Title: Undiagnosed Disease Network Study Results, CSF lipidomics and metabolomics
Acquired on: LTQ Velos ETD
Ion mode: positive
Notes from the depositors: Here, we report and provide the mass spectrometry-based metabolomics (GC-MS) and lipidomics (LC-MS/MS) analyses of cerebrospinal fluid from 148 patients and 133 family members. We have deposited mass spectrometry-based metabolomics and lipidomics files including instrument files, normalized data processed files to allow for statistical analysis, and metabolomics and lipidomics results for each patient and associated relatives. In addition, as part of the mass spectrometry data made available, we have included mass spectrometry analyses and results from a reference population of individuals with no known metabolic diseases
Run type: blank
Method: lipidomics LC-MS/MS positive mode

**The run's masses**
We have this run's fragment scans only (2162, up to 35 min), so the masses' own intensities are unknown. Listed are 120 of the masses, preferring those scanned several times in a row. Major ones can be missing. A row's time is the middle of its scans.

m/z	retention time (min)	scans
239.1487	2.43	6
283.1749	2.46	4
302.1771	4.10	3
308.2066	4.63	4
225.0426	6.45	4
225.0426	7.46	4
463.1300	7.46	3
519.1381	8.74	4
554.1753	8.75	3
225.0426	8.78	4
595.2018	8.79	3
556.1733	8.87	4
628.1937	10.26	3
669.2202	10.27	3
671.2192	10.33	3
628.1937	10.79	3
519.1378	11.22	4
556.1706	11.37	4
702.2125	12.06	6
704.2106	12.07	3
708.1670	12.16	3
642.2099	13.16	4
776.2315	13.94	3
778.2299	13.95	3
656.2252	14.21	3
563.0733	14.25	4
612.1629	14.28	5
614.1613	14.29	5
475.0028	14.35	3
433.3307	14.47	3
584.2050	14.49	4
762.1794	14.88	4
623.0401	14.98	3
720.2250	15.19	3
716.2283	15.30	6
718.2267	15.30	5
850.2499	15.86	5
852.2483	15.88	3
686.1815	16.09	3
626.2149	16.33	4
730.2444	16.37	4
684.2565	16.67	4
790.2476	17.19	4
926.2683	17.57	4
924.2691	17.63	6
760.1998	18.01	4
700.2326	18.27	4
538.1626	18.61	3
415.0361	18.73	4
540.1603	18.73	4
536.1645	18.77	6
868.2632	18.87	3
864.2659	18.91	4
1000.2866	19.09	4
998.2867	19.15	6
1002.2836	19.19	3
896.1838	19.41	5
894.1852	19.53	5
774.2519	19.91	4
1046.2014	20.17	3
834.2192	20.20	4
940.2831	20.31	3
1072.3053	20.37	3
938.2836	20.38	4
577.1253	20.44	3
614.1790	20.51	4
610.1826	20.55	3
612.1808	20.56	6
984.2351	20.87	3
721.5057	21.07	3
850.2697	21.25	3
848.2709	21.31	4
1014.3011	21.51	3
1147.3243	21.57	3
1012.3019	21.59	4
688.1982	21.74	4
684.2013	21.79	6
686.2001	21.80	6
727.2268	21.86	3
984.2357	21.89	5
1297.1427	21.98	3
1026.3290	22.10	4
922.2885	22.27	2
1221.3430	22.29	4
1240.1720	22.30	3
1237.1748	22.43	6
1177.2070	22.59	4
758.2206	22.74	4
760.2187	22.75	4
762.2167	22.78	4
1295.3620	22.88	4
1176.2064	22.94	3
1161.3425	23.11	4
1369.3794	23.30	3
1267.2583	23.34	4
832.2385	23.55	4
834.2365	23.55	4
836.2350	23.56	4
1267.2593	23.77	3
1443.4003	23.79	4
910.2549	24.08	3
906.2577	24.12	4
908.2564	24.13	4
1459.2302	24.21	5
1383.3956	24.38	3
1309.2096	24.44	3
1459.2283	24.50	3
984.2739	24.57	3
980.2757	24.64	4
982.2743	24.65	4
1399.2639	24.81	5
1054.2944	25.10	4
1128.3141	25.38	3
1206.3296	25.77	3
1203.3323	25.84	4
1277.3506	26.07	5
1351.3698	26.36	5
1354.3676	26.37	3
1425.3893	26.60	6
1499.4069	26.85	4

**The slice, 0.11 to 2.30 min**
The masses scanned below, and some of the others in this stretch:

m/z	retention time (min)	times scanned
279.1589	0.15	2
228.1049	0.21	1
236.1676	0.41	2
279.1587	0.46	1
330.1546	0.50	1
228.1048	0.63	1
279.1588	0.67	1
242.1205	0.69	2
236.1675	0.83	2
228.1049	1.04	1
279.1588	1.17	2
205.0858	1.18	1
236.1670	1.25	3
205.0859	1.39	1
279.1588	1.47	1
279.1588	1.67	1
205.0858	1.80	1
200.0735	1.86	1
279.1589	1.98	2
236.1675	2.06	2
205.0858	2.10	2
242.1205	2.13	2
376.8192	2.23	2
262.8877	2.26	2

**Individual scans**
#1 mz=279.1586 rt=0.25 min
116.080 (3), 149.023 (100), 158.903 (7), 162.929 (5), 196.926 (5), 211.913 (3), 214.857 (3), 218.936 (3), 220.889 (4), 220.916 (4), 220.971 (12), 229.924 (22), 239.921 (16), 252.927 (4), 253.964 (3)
Ion C16H23O4+, likely [M+H]+ of C16H22O4; structure open. Likely class: Benzene and substituted derivatives. A better scan would help confirm this.
Peak formulas, by exact mass:
- m/z 149.023 C8H5O3+

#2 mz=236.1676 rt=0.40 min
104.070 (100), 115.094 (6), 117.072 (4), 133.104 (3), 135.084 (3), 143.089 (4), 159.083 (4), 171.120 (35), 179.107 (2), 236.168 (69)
Formula candidates: C11H26NO2S+, score 0.71. Top candidate: [M+H]+ of C11H25NO2S. Assuming C11H26NO2S+: fragment formulas: 171.120 C10H19S+, 143.089 C8H15S+, 104.070 C4H10NO2+.

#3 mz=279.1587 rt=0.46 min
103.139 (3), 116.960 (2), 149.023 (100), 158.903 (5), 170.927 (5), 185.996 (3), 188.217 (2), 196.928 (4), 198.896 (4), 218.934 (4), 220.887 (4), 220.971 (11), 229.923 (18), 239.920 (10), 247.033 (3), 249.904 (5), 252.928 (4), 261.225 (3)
Ion C16H23O4+, likely [M+H]+ of C16H22O4; structure open. Likely class: Benzene and substituted derivatives. A better scan would help confirm this.
Peak formulas, by exact mass:
- m/z 149.023 C8H5O3+

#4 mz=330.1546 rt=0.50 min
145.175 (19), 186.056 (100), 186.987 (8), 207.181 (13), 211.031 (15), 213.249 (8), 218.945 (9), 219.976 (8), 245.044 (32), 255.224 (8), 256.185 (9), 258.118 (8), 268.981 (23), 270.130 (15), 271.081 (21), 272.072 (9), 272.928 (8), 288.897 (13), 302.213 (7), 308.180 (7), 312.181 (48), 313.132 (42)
Neutral losses: C3H9N to 271.081.

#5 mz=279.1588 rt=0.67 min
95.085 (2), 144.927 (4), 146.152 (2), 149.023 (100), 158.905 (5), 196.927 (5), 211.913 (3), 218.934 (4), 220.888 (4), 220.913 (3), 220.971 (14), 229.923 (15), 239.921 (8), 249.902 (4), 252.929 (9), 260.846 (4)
The ion is C16H23O4+. Likely class: Benzene and substituted derivatives. A better scan would help confirm this.
Peak formulas, by exact mass:
- m/z 149.023 C8H5O3+

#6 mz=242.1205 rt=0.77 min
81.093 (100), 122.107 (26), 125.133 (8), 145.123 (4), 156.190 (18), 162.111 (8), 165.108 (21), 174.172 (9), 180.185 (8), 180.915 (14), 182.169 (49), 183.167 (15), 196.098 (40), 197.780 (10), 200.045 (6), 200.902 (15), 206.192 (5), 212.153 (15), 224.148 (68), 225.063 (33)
Fragments with one fitting formula: 125.133 C9H17+.

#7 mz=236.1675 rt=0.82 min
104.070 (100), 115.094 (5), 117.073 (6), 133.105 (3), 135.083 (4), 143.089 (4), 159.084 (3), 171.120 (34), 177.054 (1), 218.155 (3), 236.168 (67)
Formula candidates: C11H26NO2S+, score 0.78. Top candidate: [M+H]+ of C11H25NO2S. Assuming C11H26NO2S+: assigned ions: 171.120 C10H19S+, 143.089 C8H15S+, 135.083 C6H15OS+, 117.073 C6H13S+, 104.070 C4H10NO2+.

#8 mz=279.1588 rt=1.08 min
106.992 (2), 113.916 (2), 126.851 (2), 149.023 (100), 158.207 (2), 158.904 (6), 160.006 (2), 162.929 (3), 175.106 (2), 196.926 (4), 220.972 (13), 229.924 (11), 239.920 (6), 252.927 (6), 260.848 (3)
The ion is C16H23O4+. Likely class: Benzene and substituted derivatives. A better scan would help confirm this.
Peak formulas, by exact mass:
- m/z 149.023 C8H5O3+
Ranked candidates for C16H22O4 [M+H]+:
- Dibutyl phthalate, CCCCOC(=O)c1ccccc1C(=O)OCCCC, p=0.07
- Diisobutyl phthalate, CC(C)COC(=O)c1ccccc1C(=O)OCC(C)C, p=0.03
- Octyl hydrogen phthalate, CCCCCCCCOC(=O)c1ccccc1C(=O)O, p=0.03
- none of these, p=0.87

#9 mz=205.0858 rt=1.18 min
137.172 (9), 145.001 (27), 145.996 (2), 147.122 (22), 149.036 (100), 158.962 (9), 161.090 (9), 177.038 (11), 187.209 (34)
Tentative composition C12H13O3+. A better scan would help confirm this. Much of the strong signal is not assigned to this ion.

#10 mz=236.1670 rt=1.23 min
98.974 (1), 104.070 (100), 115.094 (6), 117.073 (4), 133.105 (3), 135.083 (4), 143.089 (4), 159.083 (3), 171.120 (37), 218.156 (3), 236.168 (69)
Formula candidates: C11H26NO2S+, score 0.72. Top candidate: [M+H]+ of C11H25NO2S. Assuming C11H26NO2S+: fragments: 171.120 C10H19S+, 143.089 C8H15S+, 135.083 C6H15OS+, 104.070 C4H10NO2+.

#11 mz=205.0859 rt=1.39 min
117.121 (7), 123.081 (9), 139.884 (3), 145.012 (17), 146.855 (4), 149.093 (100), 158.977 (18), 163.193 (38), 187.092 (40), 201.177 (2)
Tentative composition C12H13O3+. A better scan would help confirm this. Much of the strong signal is not assigned to this ion.

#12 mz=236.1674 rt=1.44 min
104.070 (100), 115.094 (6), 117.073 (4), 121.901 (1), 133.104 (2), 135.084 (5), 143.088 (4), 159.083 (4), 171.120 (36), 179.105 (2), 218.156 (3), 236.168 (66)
Formula candidates: C11H26NO2S+, score 0.77. Top candidate: [M+H]+ of C11H25NO2S. Assuming C11H26NO2S+: peaks explained: 171.120 C10H19S+, 143.088 C8H15S+, 135.084 C6H15OS+, 104.070 C4H10NO2+.

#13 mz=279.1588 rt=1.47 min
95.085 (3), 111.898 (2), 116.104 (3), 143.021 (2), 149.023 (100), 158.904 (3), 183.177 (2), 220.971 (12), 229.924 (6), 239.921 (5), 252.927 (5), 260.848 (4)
Ion C16H23O4+, likely [M+H]+ of C16H22O4; structure open. Likely class: Benzene and substituted derivatives. A better scan would help confirm this.
Peak formulas, by exact mass:
- m/z 149.023 C8H5O3+

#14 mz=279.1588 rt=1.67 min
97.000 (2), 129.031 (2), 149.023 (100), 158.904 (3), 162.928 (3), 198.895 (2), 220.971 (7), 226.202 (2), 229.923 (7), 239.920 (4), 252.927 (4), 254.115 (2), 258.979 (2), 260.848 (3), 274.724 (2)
Ion C16H23O4+, likely [M+H]+ of C16H22O4; structure open. Likely class: Benzene and substituted derivatives. A better scan would help confirm this.
Peak formulas, by exact mass:
- m/z 149.023 C8H5O3+

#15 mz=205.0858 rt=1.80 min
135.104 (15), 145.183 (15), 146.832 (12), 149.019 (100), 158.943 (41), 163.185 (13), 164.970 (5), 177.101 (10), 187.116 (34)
Tentative composition C12H13O3+. May be an in-source fragment. Much of the strong signal is not assigned to this ion.

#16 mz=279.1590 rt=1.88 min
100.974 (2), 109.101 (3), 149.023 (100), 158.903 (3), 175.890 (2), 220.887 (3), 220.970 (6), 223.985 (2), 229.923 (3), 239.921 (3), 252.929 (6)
Ion C16H23O4+, likely [M+H]+ of C16H22O4; structure open. Likely class: Benzene and substituted derivatives.
Peak formulas, by exact mass:
- m/z 149.023 C8H5O3+

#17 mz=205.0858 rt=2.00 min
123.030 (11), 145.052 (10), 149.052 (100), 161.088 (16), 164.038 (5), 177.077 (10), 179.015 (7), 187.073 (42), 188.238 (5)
Tentative composition C12H13O3+. May be an in-source fragment. Much of the strong signal is not assigned to this ion.

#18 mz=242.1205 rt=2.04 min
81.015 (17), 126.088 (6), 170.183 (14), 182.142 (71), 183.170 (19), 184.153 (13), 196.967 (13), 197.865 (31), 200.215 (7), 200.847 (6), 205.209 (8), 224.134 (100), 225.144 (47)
Tentative composition C12H20NO2S+. A better scan would help confirm this. Much of the strong signal is not assigned to this ion.

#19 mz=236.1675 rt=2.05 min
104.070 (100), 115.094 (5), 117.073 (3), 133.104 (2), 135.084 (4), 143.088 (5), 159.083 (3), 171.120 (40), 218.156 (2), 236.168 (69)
Formula candidates: C11H26NO2S+, score 0.81. Top candidate: [M+H]+ of C11H25NO2S. Assuming C11H26NO2S+: assigned product ions: 171.120 C10H19S+, 143.088 C8H15S+, 104.070 C4H10NO2+.

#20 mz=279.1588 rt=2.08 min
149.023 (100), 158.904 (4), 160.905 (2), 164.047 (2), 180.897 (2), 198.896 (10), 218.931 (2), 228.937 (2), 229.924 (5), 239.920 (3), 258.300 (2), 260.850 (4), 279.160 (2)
Ion C16H23O4+, likely [M+H]+ of C16H22O4; structure open. Likely class: Benzene and substituted derivatives. A better scan would help confirm this.
Peak formulas, by exact mass:
- m/z 149.023 C8H5O3+
- m/z 279.160 C16H23O4+ precursor
Ranked candidates for C16H22O4 [M+H]+:
- Dibutyl phthalate, CCCCOC(=O)c1ccccc1C(=O)OCCCC, p=0.17
- Diisobutyl phthalate, CC(C)COC(=O)c1ccccc1C(=O)OCC(C)C, p=0.05
- Octyl hydrogen phthalate, CCCCCCCCOC(=O)c1ccccc1C(=O)O, p=0.05
- none of these, p=0.73

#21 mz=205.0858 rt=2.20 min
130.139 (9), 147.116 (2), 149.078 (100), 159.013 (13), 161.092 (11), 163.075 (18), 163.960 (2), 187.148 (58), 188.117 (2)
Tentative composition C12H13O3+. A better scan would help confirm this. Much of the strong signal is not assigned to this ion.

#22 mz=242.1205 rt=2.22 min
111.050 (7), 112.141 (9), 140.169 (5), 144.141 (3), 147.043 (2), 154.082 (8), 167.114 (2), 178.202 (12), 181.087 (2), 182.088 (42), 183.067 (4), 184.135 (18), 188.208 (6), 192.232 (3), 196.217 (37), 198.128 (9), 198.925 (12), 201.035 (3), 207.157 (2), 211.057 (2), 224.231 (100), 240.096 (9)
Tentative composition C12H20NO2S+. A better scan would help confirm this. Much of the strong signal is not assigned to this ion.

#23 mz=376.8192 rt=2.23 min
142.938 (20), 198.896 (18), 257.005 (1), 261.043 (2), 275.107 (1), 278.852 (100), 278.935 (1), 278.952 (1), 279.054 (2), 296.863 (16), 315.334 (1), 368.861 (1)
Likely inorganic or metal-containing ion.

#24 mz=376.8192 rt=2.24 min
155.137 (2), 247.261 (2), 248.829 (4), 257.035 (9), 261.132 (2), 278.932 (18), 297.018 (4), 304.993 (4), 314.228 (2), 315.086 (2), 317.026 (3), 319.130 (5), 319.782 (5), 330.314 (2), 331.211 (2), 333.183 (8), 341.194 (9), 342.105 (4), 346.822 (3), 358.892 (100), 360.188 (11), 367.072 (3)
Likely inorganic or metal-containing ion. A better scan would help confirm this.

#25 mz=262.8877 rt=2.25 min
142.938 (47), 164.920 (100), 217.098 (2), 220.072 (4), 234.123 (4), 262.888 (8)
Likely inorganic or metal-containing ion. A better scan would help confirm this.

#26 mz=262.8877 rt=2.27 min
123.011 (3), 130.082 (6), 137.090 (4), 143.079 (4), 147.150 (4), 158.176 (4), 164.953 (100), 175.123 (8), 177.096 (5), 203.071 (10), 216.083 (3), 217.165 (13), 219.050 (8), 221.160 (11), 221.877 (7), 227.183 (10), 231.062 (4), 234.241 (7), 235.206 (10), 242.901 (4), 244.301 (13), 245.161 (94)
Likely inorganic or metal-containing ion. A better scan would help confirm this.

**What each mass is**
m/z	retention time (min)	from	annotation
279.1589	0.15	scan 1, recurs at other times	probably C16H22O4 [M+H]+ (perhaps background, or a peak's tail)
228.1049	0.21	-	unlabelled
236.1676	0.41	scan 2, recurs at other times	unlabelled (perhaps background, or a peak's tail)
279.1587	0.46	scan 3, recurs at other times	probably C16H22O4 [M+H]+ (perhaps background, or a peak's tail)
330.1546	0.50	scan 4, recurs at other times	unlabelled (perhaps background, or a peak's tail)
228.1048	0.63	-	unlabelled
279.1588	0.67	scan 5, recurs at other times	probably C16H23O4+ (perhaps background, or a peak's tail)
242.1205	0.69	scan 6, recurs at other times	unlabelled (perhaps background, or a peak's tail)
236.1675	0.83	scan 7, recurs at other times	unlabelled (perhaps background, or a peak's tail)
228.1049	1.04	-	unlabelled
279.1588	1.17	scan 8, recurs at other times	probably C16H23O4+ (perhaps background, or a peak's tail)
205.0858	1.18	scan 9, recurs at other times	tentatively C12H13O3+ (the spectrum may be mixed) (perhaps background, or a peak's tail)
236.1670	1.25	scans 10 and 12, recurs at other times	unlabelled (perhaps background, or a peak's tail)
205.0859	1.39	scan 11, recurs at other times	tentatively C12H13O3+ (the spectrum may be mixed) (perhaps background, or a peak's tail)
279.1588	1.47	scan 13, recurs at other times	probably C16H22O4 [M+H]+ (perhaps background, or a peak's tail)
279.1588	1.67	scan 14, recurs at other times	probably C16H22O4 [M+H]+ (perhaps background, or a peak's tail)
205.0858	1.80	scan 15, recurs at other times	tentatively C12H13O3+ (the spectrum may be mixed) (perhaps background, or a peak's tail)
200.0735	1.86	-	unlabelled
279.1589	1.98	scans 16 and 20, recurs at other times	probably C16H22O4 [M+H]+ (perhaps background, or a peak's tail)
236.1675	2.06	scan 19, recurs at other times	unlabelled (perhaps background, or a peak's tail)
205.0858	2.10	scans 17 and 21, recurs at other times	tentatively C12H13O3+ (the spectrum may be mixed) (perhaps background, or a peak's tail)
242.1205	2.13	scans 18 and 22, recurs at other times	tentatively C12H20NO2S+ (the spectrum may be mixed) (perhaps background, or a peak's tail)
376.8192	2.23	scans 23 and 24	probably an inorganic or metal-containing ion
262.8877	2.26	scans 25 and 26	probably an inorganic or metal-containing ion